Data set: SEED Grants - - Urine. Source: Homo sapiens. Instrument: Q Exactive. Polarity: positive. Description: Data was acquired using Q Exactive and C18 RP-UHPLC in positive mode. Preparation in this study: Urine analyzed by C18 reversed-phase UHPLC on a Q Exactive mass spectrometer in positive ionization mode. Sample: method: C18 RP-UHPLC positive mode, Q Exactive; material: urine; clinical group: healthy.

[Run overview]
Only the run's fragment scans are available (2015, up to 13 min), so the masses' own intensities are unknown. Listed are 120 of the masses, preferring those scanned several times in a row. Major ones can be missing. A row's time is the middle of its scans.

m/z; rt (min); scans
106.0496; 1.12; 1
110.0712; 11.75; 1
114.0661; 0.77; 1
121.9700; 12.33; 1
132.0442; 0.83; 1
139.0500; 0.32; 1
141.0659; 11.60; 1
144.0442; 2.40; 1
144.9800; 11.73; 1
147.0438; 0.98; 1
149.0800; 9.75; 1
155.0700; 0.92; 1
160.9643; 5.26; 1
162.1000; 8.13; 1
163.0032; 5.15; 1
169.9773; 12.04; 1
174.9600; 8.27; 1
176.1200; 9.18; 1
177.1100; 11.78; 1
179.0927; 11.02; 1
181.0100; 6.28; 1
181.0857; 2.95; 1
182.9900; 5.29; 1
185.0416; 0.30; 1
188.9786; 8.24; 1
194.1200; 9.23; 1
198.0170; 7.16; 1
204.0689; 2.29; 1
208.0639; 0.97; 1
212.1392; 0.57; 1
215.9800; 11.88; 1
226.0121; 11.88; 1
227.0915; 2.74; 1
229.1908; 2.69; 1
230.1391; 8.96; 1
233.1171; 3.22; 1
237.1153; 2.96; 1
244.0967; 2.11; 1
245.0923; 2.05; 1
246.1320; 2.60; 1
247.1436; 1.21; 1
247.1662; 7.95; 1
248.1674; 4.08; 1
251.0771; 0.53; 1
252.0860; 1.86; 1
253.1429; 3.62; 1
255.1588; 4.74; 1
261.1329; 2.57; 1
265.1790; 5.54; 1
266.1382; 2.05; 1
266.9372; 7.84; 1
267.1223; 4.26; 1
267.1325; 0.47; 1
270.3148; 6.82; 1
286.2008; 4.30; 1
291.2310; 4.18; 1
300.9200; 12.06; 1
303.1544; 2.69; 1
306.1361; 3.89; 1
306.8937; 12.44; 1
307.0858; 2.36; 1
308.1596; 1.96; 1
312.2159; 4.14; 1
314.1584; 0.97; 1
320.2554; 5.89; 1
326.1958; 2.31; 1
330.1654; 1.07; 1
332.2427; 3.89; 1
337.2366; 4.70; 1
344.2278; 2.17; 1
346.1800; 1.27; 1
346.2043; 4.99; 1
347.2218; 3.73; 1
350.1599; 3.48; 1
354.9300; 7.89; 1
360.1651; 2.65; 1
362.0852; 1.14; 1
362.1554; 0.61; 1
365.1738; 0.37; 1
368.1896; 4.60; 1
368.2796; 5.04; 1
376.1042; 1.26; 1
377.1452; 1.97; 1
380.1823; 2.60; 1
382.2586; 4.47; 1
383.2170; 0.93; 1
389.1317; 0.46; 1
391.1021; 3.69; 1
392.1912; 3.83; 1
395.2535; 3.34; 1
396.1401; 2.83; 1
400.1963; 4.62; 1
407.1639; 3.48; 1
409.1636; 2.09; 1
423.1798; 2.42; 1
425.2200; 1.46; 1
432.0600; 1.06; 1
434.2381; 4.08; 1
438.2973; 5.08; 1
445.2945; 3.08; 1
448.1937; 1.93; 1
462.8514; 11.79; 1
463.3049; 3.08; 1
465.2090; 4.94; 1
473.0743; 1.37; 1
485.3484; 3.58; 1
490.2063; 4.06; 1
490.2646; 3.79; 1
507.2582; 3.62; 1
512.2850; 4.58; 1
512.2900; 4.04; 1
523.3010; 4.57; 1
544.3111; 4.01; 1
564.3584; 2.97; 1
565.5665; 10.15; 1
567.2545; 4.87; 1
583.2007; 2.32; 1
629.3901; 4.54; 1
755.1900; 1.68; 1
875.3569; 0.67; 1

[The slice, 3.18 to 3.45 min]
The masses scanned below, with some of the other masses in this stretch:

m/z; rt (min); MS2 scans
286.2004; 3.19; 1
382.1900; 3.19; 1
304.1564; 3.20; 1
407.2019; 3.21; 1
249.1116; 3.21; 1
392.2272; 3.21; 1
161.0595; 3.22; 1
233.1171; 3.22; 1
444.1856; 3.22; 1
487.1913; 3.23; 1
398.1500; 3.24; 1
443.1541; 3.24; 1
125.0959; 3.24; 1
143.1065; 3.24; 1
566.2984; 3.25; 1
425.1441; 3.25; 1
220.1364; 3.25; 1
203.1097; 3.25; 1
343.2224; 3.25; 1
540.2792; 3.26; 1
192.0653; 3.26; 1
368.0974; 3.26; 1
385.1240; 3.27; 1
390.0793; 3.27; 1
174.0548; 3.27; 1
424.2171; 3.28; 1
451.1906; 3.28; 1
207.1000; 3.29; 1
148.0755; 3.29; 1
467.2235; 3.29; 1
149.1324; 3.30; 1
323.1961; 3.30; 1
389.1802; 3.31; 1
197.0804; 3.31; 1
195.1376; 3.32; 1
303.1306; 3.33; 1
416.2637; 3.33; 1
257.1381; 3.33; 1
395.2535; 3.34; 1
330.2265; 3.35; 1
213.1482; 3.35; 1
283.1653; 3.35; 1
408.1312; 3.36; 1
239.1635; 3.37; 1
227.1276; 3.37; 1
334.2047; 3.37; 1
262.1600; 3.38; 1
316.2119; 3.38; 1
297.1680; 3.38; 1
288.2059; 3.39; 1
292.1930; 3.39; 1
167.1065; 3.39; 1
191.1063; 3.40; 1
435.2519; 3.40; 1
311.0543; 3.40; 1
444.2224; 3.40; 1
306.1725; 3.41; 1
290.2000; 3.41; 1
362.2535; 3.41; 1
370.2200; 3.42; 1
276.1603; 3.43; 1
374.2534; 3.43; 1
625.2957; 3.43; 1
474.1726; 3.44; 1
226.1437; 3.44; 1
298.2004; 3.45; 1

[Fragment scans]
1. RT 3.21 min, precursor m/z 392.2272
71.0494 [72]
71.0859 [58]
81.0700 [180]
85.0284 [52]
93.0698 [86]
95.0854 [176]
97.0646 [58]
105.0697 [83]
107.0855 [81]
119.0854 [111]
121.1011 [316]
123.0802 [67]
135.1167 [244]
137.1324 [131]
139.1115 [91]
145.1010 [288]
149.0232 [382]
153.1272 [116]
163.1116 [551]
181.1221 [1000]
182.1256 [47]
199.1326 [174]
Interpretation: C18H34NO8+; most likely C18H30O8 as [M+NH4]+. No structure assigned. (p = 0.98).
Peak formulas, by exact mass:
199.1326 = C11H19O3+
181.1221 = C11H17O2+
163.1116 = C11H15O+
153.1272 = C10H17O+
149.0232 = C8H5O3+
145.1010 = C11H13+
139.1115 = C9H15O+
137.1324 = C10H17+
135.1167 = C10H15+
123.0802 = C8H11O+
121.1011 = C9H13+
119.0854 = C9H11+
107.0855 = C8H11+
105.0697 = C8H9+
97.0646 = C6H9O+
95.0854 = C7H11+
93.0698 = C7H9+
85.0284 = C4H5O2+
81.0700 = C6H9+
71.0859 = C5H11+
71.0494 = C4H7O+

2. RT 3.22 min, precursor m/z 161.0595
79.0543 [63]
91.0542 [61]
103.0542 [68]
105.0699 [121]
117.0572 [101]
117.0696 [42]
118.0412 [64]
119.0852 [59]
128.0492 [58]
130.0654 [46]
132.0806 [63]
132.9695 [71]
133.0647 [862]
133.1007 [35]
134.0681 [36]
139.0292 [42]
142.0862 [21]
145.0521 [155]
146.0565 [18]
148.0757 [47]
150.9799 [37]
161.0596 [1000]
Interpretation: The ion is C10H9O2+. (p = 1.00).
Peak formulas, by exact mass:
161.0596 = C10H9O2+ precursor
133.0647 = C9H9O+ (loss of CO)
117.0696 = C9H9+ (loss of CO2)
105.0699 = C8H9+ (loss of C2O2)
103.0542 = C8H7+ (loss of C2H2O2)
91.0542 = C7H7+ (loss of C3H2O2)
79.0543 = C6H7+ (loss of C4H2O2)
Ranked candidates for C10H10O3 [M+H-H2O]+:
4-Methoxycinnamic acid, COc1ccc(C=CC(=O)O)cc1: 27%
Methyl 4-hydroxycinnamate, COC(=O)C=Cc1ccc(O)cc1: 4%
other: 69%

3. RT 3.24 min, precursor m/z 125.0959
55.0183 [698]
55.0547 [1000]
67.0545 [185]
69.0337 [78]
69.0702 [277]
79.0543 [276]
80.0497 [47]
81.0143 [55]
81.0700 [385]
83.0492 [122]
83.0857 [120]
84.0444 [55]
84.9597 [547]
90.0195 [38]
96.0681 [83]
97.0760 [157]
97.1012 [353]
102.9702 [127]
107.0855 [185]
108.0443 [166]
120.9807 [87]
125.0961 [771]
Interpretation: The ion is C8H13O+. (p = 1.00).
Peak formulas, by exact mass:
125.0961 = C8H13O+ precursor
107.0855 = C8H11+ (loss of H2O)
97.1012 = C7H13+ (loss of CO)
83.0857 = C6H11+ (loss of C2H2O)
83.0492 = C5H7O+ (loss of C3H6)
81.0700 = C6H9+ (loss of C2H4O)
79.0543 = C6H7+ (loss of C2H6O)
69.0702 = C5H9+ (loss of C3H4O)
69.0337 = C4H5O+ (loss of C4H8)
67.0545 = C5H7+ (loss of C3H6O)
55.0547 = C4H7+ (loss of C4H6O)
55.0183 = C3H3O+ (loss of C5H10)

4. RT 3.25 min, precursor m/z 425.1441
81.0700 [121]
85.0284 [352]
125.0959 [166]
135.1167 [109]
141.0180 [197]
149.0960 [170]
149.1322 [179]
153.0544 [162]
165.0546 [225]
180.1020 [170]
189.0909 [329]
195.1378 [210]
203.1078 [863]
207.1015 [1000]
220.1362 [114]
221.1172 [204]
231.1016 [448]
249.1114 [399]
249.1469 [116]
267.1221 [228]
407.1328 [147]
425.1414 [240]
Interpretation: The ion is C20H25O10+. (p = 0.91).
Peak formulas, by exact mass:
425.1414 = C20H25O10+ precursor
407.1328 = C20H23O9+ (loss of H2O)
267.1221 = C14H19O5+
249.1114 = C14H17O4+
231.1016 = C14H15O3+
221.1172 = C13H17O3+
207.1015 = C12H15O3+
195.1378 = C12H19O2+
189.0909 = C12H13O2+
165.0546 = C9H9O3+
153.0544 = C8H9O3+
149.1322 = C11H17+
149.0960 = C10H13O+
141.0180 = C6H5O4+
135.1167 = C10H15+
125.0959 = C8H13O+
85.0284 = C4H5O2+
81.0700 = C6H9+

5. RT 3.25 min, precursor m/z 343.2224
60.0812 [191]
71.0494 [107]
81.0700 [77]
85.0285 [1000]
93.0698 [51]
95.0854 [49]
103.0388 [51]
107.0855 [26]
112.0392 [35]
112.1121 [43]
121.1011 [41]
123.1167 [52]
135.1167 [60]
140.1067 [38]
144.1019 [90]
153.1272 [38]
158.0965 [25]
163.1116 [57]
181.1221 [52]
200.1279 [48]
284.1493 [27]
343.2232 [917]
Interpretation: C17H31N2O5+; most likely C17H30N2O5 as [M+H]+. No structure assigned. (p = 0.74).
Peak formulas, by exact mass:
343.2232 = C17H31N2O5+ precursor
200.1279 = C10H18NO3+
181.1221 = C11H17O2+
163.1116 = C11H15O+
144.1019 = C7H14NO2+
135.1167 = C10H15+
123.1167 = C9H15+
121.1011 = C9H13+
112.1121 = C7H14N+
103.0388 = C4H7O3+
95.0854 = C7H11+
93.0698 = C7H9+
85.0285 = C4H5O2+
81.0700 = C6H9+
71.0494 = C4H7O+
60.0812 = C3H10N+
Ranked candidates for C17H30N2O5 [M+H]+:
CCCCCC1=NOC(CC(=O)OC(CC(=O)[O-])C[N+](C)(C)C)C1 (in silico): 15%
other: 85%

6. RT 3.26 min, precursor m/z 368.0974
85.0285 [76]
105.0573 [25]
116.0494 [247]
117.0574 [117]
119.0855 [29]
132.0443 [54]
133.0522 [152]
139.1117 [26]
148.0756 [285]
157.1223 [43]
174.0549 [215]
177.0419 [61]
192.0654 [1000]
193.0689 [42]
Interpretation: The ion is C16H18NO9+. (p = 1.00). Class: Organooxygen compounds.
Peak formulas, by exact mass:
192.0654 = C10H10NO3+
174.0549 = C10H8NO2+
148.0756 = C9H10NO+
133.0522 = C8H7NO+•
132.0443 = C8H6NO+
117.0574 = C8H7N+•
116.0494 = C8H6N+
85.0285 = C4H5O2+

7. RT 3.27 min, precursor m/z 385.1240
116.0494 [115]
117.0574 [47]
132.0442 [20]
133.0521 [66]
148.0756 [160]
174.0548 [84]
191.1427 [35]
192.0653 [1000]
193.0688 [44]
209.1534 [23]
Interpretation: C16H21N2O9+; most likely C16H17NO9 as [M+NH4]+. No structure assigned. (p = 0.99). Class: Organooxygen compounds.
Peak formulas, by exact mass:
192.0653 = C10H10NO3+
174.0548 = C10H8NO2+
148.0756 = C9H10NO+
116.0494 = C8H6N+
Ranked candidates for C16H17NO9 [M+NH4]+:
COn1cc(C(=O)OC2OC(C(=O)O)C(O)C(O)C2O)c2ccccc21 (in silico): 12%
other: 88%

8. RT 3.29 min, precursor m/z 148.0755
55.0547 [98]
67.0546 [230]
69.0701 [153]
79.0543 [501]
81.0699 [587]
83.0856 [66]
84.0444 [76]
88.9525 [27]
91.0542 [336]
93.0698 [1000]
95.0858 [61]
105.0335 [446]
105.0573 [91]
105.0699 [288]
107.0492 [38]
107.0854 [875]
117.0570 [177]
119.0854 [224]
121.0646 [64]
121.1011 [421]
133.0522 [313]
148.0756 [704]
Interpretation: The ion is C9H10NO+. May be an in-source fragment. (p = 0.99).
Peak formulas, by exact mass:
148.0756 = C9H10NO+ precursor
133.0522 = C8H7NO+•
121.0646 = C8H9O+ (loss of HCN)
117.0570 = C8H7N+•
105.0699 = C8H9+ (loss of HNCO)
105.0335 = C7H5O+ (loss of C2H5N)
93.0698 = C7H9+ (loss of C2HNO)
91.0542 = C7H7+ (loss of C2H3NO)
84.0444 = C4H6NO+ (loss of C5H4)
81.0699 = C6H9+ (loss of C3HNO)
79.0543 = C6H7+ (loss of C3H3NO)
67.0546 = C5H7+ (loss of C4H3NO)
55.0547 = C4H7+ (loss of C5H3NO)

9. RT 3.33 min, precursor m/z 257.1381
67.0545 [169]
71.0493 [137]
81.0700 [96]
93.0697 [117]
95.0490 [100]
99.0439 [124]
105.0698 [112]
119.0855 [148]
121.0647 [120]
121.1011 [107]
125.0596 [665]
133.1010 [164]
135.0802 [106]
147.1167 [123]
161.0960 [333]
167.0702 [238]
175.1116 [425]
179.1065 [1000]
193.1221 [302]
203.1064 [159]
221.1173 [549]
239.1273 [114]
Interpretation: The ion is C13H21O5+. (p = 0.99).
Peak formulas, by exact mass:
239.1273 = C13H19O4+ (loss of H2O)
221.1173 = C13H17O3+ (loss of 2 H2O)
203.1064 = C13H15O2+ (loss of 3 H2O)
193.1221 = C12H17O2+ (loss of CH2O2 + H2O)
179.1065 = C11H15O2+ (loss of C2H6O3)
175.1116 = C12H15O+
167.0702 = C9H11O3+ (loss of C4H10O2)
161.0960 = C11H13O+
147.1167 = C11H15+
135.0802 = C9H11O+
133.1010 = C10H13+
125.0596 = C7H9O2+
121.1011 = C9H13+
121.0647 = C8H9O+
119.0855 = C9H11+
105.0698 = C8H9+
99.0439 = C5H7O2+
95.0490 = C6H7O+
93.0697 = C7H9+
81.0700 = C6H9+
71.0493 = C4H7O+
67.0545 = C5H7+

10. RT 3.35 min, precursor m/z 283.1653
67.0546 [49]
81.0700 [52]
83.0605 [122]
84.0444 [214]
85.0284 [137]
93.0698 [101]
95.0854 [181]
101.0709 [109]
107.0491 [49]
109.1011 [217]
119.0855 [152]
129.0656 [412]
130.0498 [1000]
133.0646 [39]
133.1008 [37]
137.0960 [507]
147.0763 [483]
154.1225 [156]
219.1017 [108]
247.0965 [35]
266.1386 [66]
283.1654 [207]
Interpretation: The ion is C14H23N2O4+. (p = 0.99). Class: Carboxylic acids and derivatives.
Peak formulas, by exact mass:
283.1654 = C14H23N2O4+ precursor
266.1386 = C14H20NO4+ (loss of NH3)
219.1017 = C13H15O3+
154.1225 = C9H16NO+
147.0763 = C5H11N2O3+
137.0960 = C9H13O+
130.0498 = C5H8NO3+
129.0656 = C5H9N2O2+
119.0855 = C9H11+
109.1011 = C8H13+
107.0491 = C7H7O+
101.0709 = C4H9N2O+
95.0854 = C7H11+
93.0698 = C7H9+
85.0284 = C4H5O2+
84.0444 = C4H6NO+
83.0605 = C4H7N2+
81.0700 = C6H9+
67.0546 = C5H7+

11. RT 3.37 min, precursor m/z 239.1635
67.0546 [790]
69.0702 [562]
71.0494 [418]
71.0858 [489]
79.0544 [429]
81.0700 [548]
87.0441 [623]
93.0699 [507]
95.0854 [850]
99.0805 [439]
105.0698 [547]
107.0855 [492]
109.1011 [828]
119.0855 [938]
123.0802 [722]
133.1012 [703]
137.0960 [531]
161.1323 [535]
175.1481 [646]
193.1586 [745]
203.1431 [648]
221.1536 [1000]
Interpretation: The ion is C14H23O3+. May be an in-source fragment. (p = 1.00).
Peak formulas, by exact mass:
221.1536 = C14H21O2+ (loss of H2O)
203.1431 = C14H19O+ (loss of 2 H2O)
193.1586 = C13H21O+ (loss of CH2O2)
175.1481 = C13H19+ (loss of CH2O2 + H2O)
161.1323 = C12H17+ (loss of C2H6O3)
137.0960 = C9H13O+
133.1012 = C10H13+
123.0802 = C8H11O+
119.0855 = C9H11+
109.1011 = C8H13+
107.0855 = C8H11+
105.0698 = C8H9+
99.0805 = C6H11O+
95.0854 = C7H11+
93.0699 = C7H9+
87.0441 = C4H7O2+
81.0700 = C6H9+
79.0544 = C6H7+
71.0858 = C5H11+
71.0494 = C4H7O+
69.0702 = C5H9+
67.0546 = C5H7+

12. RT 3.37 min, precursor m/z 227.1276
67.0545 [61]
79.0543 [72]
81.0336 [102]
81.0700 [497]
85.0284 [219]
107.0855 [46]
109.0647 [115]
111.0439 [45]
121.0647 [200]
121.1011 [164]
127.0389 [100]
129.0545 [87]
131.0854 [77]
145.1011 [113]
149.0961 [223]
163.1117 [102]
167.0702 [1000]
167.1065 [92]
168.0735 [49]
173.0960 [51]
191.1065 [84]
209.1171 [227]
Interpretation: The ion is C12H19O4+. (p = 1.00).
Peak formulas, by exact mass:
209.1171 = C12H17O3+ (loss of H2O)
191.1065 = C12H15O2+ (loss of 2 H2O)
173.0960 = C12H13O+ (loss of 3 H2O)
167.1065 = C10H15O2+ (loss of C2H4O2)
167.0702 = C9H11O3+ (loss of C3H8O)
163.1117 = C11H15O+ (loss of CH2O2 + H2O)
149.0961 = C10H13O+ (loss of C2H6O3)
145.1011 = C11H13+
131.0854 = C10H11+
129.0545 = C6H9O3+ (loss of C6H10O)
127.0389 = C6H7O3+
121.1011 = C9H13+
121.0647 = C8H9O+
111.0439 = C6H7O2+
109.0647 = C7H9O+
107.0855 = C8H11+
85.0284 = C4H5O2+
81.0700 = C6H9+
81.0336 = C5H5O+
79.0543 = C6H7+
67.0545 = C5H7+

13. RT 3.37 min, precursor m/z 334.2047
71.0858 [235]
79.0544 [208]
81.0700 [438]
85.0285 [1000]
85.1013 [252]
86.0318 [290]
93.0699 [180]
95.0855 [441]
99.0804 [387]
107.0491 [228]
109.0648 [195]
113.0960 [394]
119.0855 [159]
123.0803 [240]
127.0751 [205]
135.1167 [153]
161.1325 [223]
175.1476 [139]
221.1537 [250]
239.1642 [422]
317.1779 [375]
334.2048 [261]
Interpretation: Precursor loses NH3 to 317.1779. Formula candidates: C16H32NO4S+ 0.89. Under C16H32NO4S+: fragments: 317.1779 C16H29O4S+, 239.1642 C14H23O3+, 221.1537 C14H21O2+, 175.1476 C13H19+, 161.1325 C12H17+, 135.1167 C10H15+, 127.0751 C7H11O2+, 123.0803 C8H11O+, 119.0855 C9H11+, 113.0960 C7H13O+, 109.0648 C7H9O+, 107.0491 C7H7O+, 99.0804 C6H11O+, 95.0855 C7H11+, 93.0699 C7H9+, 85.1013 C6H13+, 85.0285 C4H5O2+, 81.0700 C6H9+, 79.0544 C6H7+, 71.0858 C5H11+. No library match.

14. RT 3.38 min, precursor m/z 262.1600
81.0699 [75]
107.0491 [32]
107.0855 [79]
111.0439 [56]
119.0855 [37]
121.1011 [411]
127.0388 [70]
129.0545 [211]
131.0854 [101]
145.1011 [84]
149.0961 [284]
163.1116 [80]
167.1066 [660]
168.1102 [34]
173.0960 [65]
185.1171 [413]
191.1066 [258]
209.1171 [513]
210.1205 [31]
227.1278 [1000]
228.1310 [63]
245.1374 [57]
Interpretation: Small ions: 131.0854 C10H11+, 81.0699 C6H9+. Formula: undetermined. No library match.

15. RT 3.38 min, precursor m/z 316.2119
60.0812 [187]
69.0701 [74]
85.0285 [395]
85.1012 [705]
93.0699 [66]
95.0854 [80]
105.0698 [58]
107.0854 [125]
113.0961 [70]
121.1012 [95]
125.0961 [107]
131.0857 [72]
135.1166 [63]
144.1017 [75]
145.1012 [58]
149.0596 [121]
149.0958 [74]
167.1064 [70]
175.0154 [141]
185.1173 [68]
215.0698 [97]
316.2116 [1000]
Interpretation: CAR 9:1;O, C16H29NO5, [M+H]+; acylcarnitine by its class-specific fragments. The places of the oxygens and of any double bond are not determined.
Peak formulas, by exact mass:
316.2116 = C16H30NO5+ precursor
185.1173 = C10H17O3+
167.1064 = C10H15O2+
149.0958 = C10H13O+
149.0596 = C9H9O2+
145.1012 = C11H13+
144.1017 = C7H14NO2+
135.1166 = C10H15+
131.0857 = C10H11+
125.0961 = C8H13O+
121.1012 = C9H13+
113.0961 = C7H13O+
107.0854 = C8H11+
105.0698 = C8H9+
95.0854 = C7H11+
93.0699 = C7H9+
85.1012 = C6H13+
85.0285 = C4H5O2+
69.0701 = C5H9+
60.0812 = C3H10N+

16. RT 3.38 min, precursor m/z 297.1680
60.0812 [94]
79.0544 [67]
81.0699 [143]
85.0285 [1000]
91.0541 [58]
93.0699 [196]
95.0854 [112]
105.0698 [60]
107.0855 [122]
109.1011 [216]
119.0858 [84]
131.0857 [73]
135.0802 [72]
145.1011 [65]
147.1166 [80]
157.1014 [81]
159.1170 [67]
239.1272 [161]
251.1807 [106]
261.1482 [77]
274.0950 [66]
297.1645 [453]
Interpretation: Ion formula probably C14H26NaO5+. This ion alone may not settle the call. (p = 0.60).
Peak formulas, by exact mass:
297.1645 = C14H26NaO5+ precursor
159.1170 = C12H15+
157.1014 = C12H13+
147.1166 = C11H15+
145.1011 = C11H13+
135.0802 = C9H11O+
131.0857 = C10H11+
119.0858 = C9H11+
109.1011 = C8H13+
107.0855 = C8H11+
105.0698 = C8H9+
95.0854 = C7H11+
93.0699 = C7H9+
91.0541 = C7H7+
85.0285 = C4H5O2+
81.0699 = C6H9+
79.0544 = C6H7+

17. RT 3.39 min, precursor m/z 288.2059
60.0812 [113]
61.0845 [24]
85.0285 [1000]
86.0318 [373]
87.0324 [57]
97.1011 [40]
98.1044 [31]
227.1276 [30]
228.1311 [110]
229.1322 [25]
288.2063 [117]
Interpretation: Small ions: 85.0285 C4H5O2+, 60.0812 C3H10N+. Formula: undetermined. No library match.

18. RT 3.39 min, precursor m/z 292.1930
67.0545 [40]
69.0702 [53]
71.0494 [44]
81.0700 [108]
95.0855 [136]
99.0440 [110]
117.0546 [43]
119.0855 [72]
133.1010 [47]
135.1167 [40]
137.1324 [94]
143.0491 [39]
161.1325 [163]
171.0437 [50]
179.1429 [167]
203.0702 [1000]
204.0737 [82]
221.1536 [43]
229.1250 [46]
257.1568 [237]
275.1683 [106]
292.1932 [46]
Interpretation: Ion formula probably C14H30NO3S+. This scan alone may not settle the call. (p = 0.53).
Peak formulas, by exact mass:
292.1932 = C14H30NO3S+ precursor
275.1683 = C14H27O3S+ (loss of NH3)
257.1568 = C14H25O2S+ (loss of H2O + NH3)
229.1250 = C12H21O2S+
179.1429 = C12H19O+
161.1325 = C12H17+
137.1324 = C10H17+
133.1010 = C10H13+
119.0855 = C9H11+
117.0546 = C5H9O3+
99.0440 = C5H7O2+
95.0855 = C7H11+
81.0700 = C6H9+
71.0494 = C4H7O+
69.0702 = C5H9+
67.0545 = C5H7+

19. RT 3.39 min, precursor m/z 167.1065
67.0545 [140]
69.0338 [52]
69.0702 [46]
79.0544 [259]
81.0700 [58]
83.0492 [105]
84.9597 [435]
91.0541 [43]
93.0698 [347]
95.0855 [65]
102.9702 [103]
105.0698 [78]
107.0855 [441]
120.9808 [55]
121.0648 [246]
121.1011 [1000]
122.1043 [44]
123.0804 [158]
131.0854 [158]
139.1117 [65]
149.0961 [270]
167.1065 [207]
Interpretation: The ion is C10H15O2+. (p = 1.00).
Peak formulas, by exact mass:
167.1065 = C10H15O2+ precursor
149.0961 = C10H13O+ (loss of H2O)
139.1117 = C9H15O+ (loss of CO)
131.0854 = C10H11+ (loss of 2 H2O)
123.0804 = C8H11O+ (loss of C2H4O)
121.1011 = C9H13+ (loss of CH2O2)
121.0648 = C8H9O+ (loss of C2H6O)
107.0855 = C8H11+ (loss of C2H4O2)
105.0698 = C8H9+ (loss of C2H6O2)
95.0855 = C7H11+ (loss of C3H4O2)
93.0698 = C7H9+ (loss of C3H6O2)
91.0541 = C7H7+ (loss of C3H8O2)
83.0492 = C5H7O+ (loss of C5H8O)
81.0700 = C6H9+ (loss of C4H6O2)
79.0544 = C6H7+ (loss of C4H8O2)
69.0702 = C5H9+ (loss of C5H6O2)
69.0338 = C4H5O+ (loss of C6H10O)
67.0545 = C5H7+

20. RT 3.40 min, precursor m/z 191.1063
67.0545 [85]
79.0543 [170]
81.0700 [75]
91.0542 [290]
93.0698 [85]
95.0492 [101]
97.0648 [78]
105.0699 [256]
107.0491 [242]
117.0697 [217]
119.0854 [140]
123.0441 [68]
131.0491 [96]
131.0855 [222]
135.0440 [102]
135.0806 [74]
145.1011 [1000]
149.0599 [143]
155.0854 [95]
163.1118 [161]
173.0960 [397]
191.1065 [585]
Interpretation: The ion is C12H15O2+. (p = 1.00).
Peak formulas, by exact mass:
191.1065 = C12H15O2+ precursor
173.0960 = C12H13O+ (loss of H2O)
163.1118 = C11H15O+ (loss of CO)
155.0854 = C12H11+ (loss of 2 H2O)
149.0599 = C9H9O2+ (loss of C3H6)
145.1011 = C11H13+ (loss of CH2O2)
135.0806 = C9H11O+ (loss of C3H4O)
135.0440 = C8H7O2+ (loss of C4H8)
131.0855 = C10H11+ (loss of C2H4O2)
131.0491 = C9H7O+ (loss of C3H8O)
123.0441 = C7H7O2+ (loss of C5H8)
119.0854 = C9H11+ (loss of C3H4O2)
117.0697 = C9H9+ (loss of C3H6O2)
107.0491 = C7H7O+ (loss of C5H8O)
105.0699 = C8H9+ (loss of C4H6O2)
97.0648 = C6H9O+ (loss of C6H6O)
95.0492 = C6H7O+ (loss of C6H8O)
93.0698 = C7H9+ (loss of C5H6O2)
91.0542 = C7H7+
81.0700 = C6H9+
79.0543 = C6H7+
67.0545 = C5H7+

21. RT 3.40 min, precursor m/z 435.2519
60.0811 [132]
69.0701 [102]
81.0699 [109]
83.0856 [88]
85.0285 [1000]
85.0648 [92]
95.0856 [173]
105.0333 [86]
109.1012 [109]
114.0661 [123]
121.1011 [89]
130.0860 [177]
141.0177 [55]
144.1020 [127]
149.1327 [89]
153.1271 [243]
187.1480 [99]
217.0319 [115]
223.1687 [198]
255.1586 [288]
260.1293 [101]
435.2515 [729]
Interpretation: Small ions: 149.1327 C11H17+, 144.1020 C7H14NO2+, 121.1011 C9H13+, 114.0661 C4H8N3O+, 109.1012 C8H13+, 95.0856 C7H11+, 85.0648 C5H9O+, 85.0285 C4H5O2+, 83.0856 C6H11+, 81.0699 C6H9+, 69.0701 C5H9+, 60.0811 C3H10N+. Formula candidates: C20H39N2O6S+ 0.21. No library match.

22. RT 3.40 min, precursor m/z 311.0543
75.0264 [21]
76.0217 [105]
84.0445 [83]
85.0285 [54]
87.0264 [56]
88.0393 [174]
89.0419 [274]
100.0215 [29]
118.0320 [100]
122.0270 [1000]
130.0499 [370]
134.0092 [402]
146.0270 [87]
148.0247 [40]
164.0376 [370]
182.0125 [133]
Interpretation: [M+H]+ of C10H18N2O3S3; best candidate, uncertain: CSCCCNC(=S)SCC(NC(C)=O)C(=O)O. (p = 0.64). Class: Carboxylic acids and derivatives.
Peak formulas, by exact mass:
182.0125 = C5H12NS3+
164.0376 = C5H10NO3S+
148.0247 = C5H10NS2+
146.0270 = C5H8NO2S+
134.0092 = C4H8NS2+
130.0499 = C5H8NO3+
122.0270 = C3H8NO2S+
118.0320 = C4H8NOS+
89.0419 = C4H9S+
88.0393 = C3H6NO2+
87.0264 = C4H7S+
85.0285 = C4H5O2+
84.0445 = C4H6NO+
76.0217 = C2H6NS+
Ranked candidates for C10H18N2O3S3 [M+H]+:
CSCCCNC(=S)SCC(NC(C)=O)C(=O)O: 64%
other: 36%

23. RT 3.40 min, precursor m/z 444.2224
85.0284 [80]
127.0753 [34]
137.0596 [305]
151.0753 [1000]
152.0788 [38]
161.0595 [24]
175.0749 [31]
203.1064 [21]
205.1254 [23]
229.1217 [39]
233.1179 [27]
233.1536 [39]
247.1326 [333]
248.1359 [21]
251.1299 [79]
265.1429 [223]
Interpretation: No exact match. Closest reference: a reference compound, COc1c(CCC(=O)O)cccc1OC1OC(CO)C(O)C(O)C1O ([M+NH4]+ 376.1602), shifted by +68.0626 (+C5H8). Formula C21H30O9, [M+NH4]+. The link is tentative.
Peak formulas, by exact mass:
265.1429 = C15H21O4+
247.1326 = C15H19O3+
151.0753 = C9H11O2+
137.0596 = C8H9O2+
85.0284 = C4H5O2+

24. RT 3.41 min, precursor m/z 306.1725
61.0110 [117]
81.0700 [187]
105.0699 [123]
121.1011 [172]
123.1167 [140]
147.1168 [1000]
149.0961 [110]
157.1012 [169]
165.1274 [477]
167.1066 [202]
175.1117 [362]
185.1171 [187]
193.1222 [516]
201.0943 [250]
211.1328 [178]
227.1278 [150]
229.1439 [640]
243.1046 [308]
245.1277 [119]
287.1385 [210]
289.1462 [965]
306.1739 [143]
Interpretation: The ion is best explained as C14H28NO4S+.
Peak formulas, by exact mass:
306.1739 = C14H28NO4S+ precursor
289.1462 = C14H25O4S+ (loss of NH3)
243.1046 = C12H19O3S+
229.1439 = C12H21O4+ (loss of C2H7NS)
227.1278 = C12H19O4+
211.1328 = C12H19O3+
201.0943 = C10H17O2S+
193.1222 = C12H17O2+
185.1171 = C10H17O3+
175.1117 = C12H15O+
167.1066 = C10H15O2+
165.1274 = C11H17O+
157.1012 = C12H13+
149.0961 = C10H13O+
147.1168 = C11H15+
123.1167 = C9H15+
121.1011 = C9H13+
105.0699 = C8H9+
81.0700 = C6H9+
61.0110 = C2H5S+

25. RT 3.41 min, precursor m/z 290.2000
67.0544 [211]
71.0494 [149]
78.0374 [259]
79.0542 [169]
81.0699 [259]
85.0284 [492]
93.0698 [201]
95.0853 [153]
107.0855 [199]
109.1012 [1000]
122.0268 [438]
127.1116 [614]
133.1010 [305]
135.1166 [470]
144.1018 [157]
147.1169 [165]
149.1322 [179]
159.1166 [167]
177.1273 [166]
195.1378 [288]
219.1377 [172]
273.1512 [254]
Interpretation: Small ions: 127.1116 C8H15O+, 109.1012 C8H13+, 95.0853 C7H11+, 85.0284 C4H5O2+, 81.0699 C6H9+, 79.0542 C6H7+, 71.0494 C4H7O+, 67.0544 C5H7+. Formula: undetermined. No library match.

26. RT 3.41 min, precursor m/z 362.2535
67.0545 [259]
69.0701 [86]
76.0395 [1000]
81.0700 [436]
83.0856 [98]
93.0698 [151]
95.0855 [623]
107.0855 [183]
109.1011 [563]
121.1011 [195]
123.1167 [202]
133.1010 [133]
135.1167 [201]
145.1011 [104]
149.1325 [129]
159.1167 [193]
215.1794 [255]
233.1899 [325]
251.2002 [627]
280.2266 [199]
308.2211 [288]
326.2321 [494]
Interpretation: C18H36NO6+; most likely C18H35NO6 as [M+H]+. No structure assigned. (p = 0.99). Class: Carboxylic acids and derivatives.
Peak formulas, by exact mass:
326.2321 = C18H32NO4+ (loss of 2 H2O)
308.2211 = C18H30NO3+ (loss of 3 H2O)
280.2266 = C17H30NO2+
251.2002 = C16H27O2+
233.1899 = C16H25O+
215.1794 = C16H23+
159.1167 = C12H15+
149.1325 = C11H17+
145.1011 = C11H13+
135.1167 = C10H15+
133.1010 = C10H13+
123.1167 = C9H15+
121.1011 = C9H13+
109.1011 = C8H13+
107.0855 = C8H11+
95.0855 = C7H11+
93.0698 = C7H9+
83.0856 = C6H11+
81.0700 = C6H9+
76.0395 = C2H6NO2+
69.0701 = C5H9+
67.0545 = C5H7+
Ranked candidates for C18H35NO6 [M+H]+:
O=C(O)CNC(=O)CCCCCCCC(O)C(O)CCCCCCO (in silico): 16%
other: 84%

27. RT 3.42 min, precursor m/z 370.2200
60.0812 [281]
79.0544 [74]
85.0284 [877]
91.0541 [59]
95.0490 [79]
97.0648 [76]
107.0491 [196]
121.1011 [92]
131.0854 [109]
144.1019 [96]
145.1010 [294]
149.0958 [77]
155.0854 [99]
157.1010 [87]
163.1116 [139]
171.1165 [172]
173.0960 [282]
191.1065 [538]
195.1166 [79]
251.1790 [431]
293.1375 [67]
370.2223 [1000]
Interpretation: Lipid: CAR 12:3;O2 (C19H31NO6, [M+H]+).
Peak formulas, by exact mass:
370.2223 = C19H32NO6+ precursor
293.1375 = C16H21O5+
195.1166 = C15H15+
191.1065 = C12H15O2+
173.0960 = C12H13O+
171.1165 = C13H15+
163.1116 = C11H15O+
157.1010 = C12H13+
155.0854 = C12H11+
149.0958 = C10H13O+
145.1010 = C11H13+
144.1019 = C7H14NO2+
131.0854 = C10H11+
121.1011 = C9H13+
107.0491 = C7H7O+
97.0648 = C6H9O+
95.0490 = C6H7O+
91.0541 = C7H7+
85.0284 = C4H5O2+
79.0544 = C6H7+
60.0812 = C3H10N+

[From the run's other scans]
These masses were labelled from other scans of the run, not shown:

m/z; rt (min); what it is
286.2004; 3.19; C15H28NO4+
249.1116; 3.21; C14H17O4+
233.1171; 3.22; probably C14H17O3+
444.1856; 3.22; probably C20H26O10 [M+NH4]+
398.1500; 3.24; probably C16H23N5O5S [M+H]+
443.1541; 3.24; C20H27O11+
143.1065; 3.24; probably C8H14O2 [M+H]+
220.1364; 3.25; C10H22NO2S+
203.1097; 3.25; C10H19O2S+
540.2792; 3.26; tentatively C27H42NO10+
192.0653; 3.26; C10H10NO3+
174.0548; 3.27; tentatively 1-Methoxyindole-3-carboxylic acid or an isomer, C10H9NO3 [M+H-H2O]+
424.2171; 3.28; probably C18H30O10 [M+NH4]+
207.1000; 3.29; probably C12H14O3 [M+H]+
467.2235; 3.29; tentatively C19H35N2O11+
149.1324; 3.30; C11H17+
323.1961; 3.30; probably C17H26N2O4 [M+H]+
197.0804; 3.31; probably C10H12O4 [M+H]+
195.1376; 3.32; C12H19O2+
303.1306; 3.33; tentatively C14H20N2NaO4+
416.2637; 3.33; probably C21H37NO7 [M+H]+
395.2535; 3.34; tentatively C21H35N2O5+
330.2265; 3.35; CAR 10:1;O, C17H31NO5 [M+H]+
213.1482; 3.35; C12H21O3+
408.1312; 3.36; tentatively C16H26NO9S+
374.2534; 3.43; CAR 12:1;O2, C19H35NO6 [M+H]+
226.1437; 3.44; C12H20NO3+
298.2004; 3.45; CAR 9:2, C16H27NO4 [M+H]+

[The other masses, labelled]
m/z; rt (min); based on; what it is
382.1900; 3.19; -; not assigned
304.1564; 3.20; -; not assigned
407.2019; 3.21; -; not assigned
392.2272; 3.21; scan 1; probably C18H30O8 [M+NH4]+
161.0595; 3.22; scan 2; C10H9O2+
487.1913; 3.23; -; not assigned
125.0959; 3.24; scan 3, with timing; probably [M+H-H2O]+ of the molecule that gives 143.1065 (C8H14O2)
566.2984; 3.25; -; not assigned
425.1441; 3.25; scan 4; C20H25O10+
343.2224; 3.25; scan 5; probably C17H30N2O5 [M+H]+
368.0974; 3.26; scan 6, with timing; probably [M+H]+ of the molecule that gives 385.1240 (C16H17NO9)
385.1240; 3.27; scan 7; probably C16H17NO9 [M+NH4]+
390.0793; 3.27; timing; probably [M+Na]+ of the molecule that gives 385.1240 (C16H17NO9)
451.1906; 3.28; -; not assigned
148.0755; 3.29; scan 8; C9H10NO+
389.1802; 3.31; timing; probably [M+H-H2O]+ of the molecule that gives 424.2171 (C18H30O10)
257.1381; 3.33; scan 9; C13H21O5+
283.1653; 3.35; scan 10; C14H23N2O4+
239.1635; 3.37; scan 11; C14H23O3+
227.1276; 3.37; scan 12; C12H19O4+
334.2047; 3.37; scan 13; not assigned
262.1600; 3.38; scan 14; not assigned
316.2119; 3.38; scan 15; CAR 9:1;O, C16H29NO5 [M+H]+
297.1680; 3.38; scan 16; tentatively C14H26NaO5+
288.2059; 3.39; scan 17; not assigned
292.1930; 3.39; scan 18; tentatively C14H30NO3S+
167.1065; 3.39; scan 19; C10H15O2+
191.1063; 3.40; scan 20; C12H15O2+
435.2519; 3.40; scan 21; not assigned
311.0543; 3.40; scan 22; tentatively CSCCCNC(=S)SCC(NC(C)=O)C(=O)O, C10H18N2O3S3 [M+H]+
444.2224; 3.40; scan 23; probably C21H30O9 [M+NH4]+
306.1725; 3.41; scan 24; C14H28NO4S+
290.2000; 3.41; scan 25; not assigned
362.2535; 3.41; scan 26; probably C18H35NO6 [M+H]+
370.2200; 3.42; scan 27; CAR 12:3;O2, C19H31NO6 [M+H]+
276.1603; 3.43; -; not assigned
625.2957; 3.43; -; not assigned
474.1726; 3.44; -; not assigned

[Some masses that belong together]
- At 3.24 min, 2 masses probably come from one molecule, C8H14O2: 143.1065 [M+H]+ and 125.0959 [M+H-H2O]+.
- At 3.27 min, 3 masses probably come from one molecule, C16H17NO9: 385.1240 [M+NH4]+, 368.0974 [M+H]+ and 390.0793 [M+Na]+.
- At 3.28 min, 2 masses probably come from one molecule, C18H30O10: 424.2171 [M+NH4]+ and 389.1802 [M+H-H2O]+.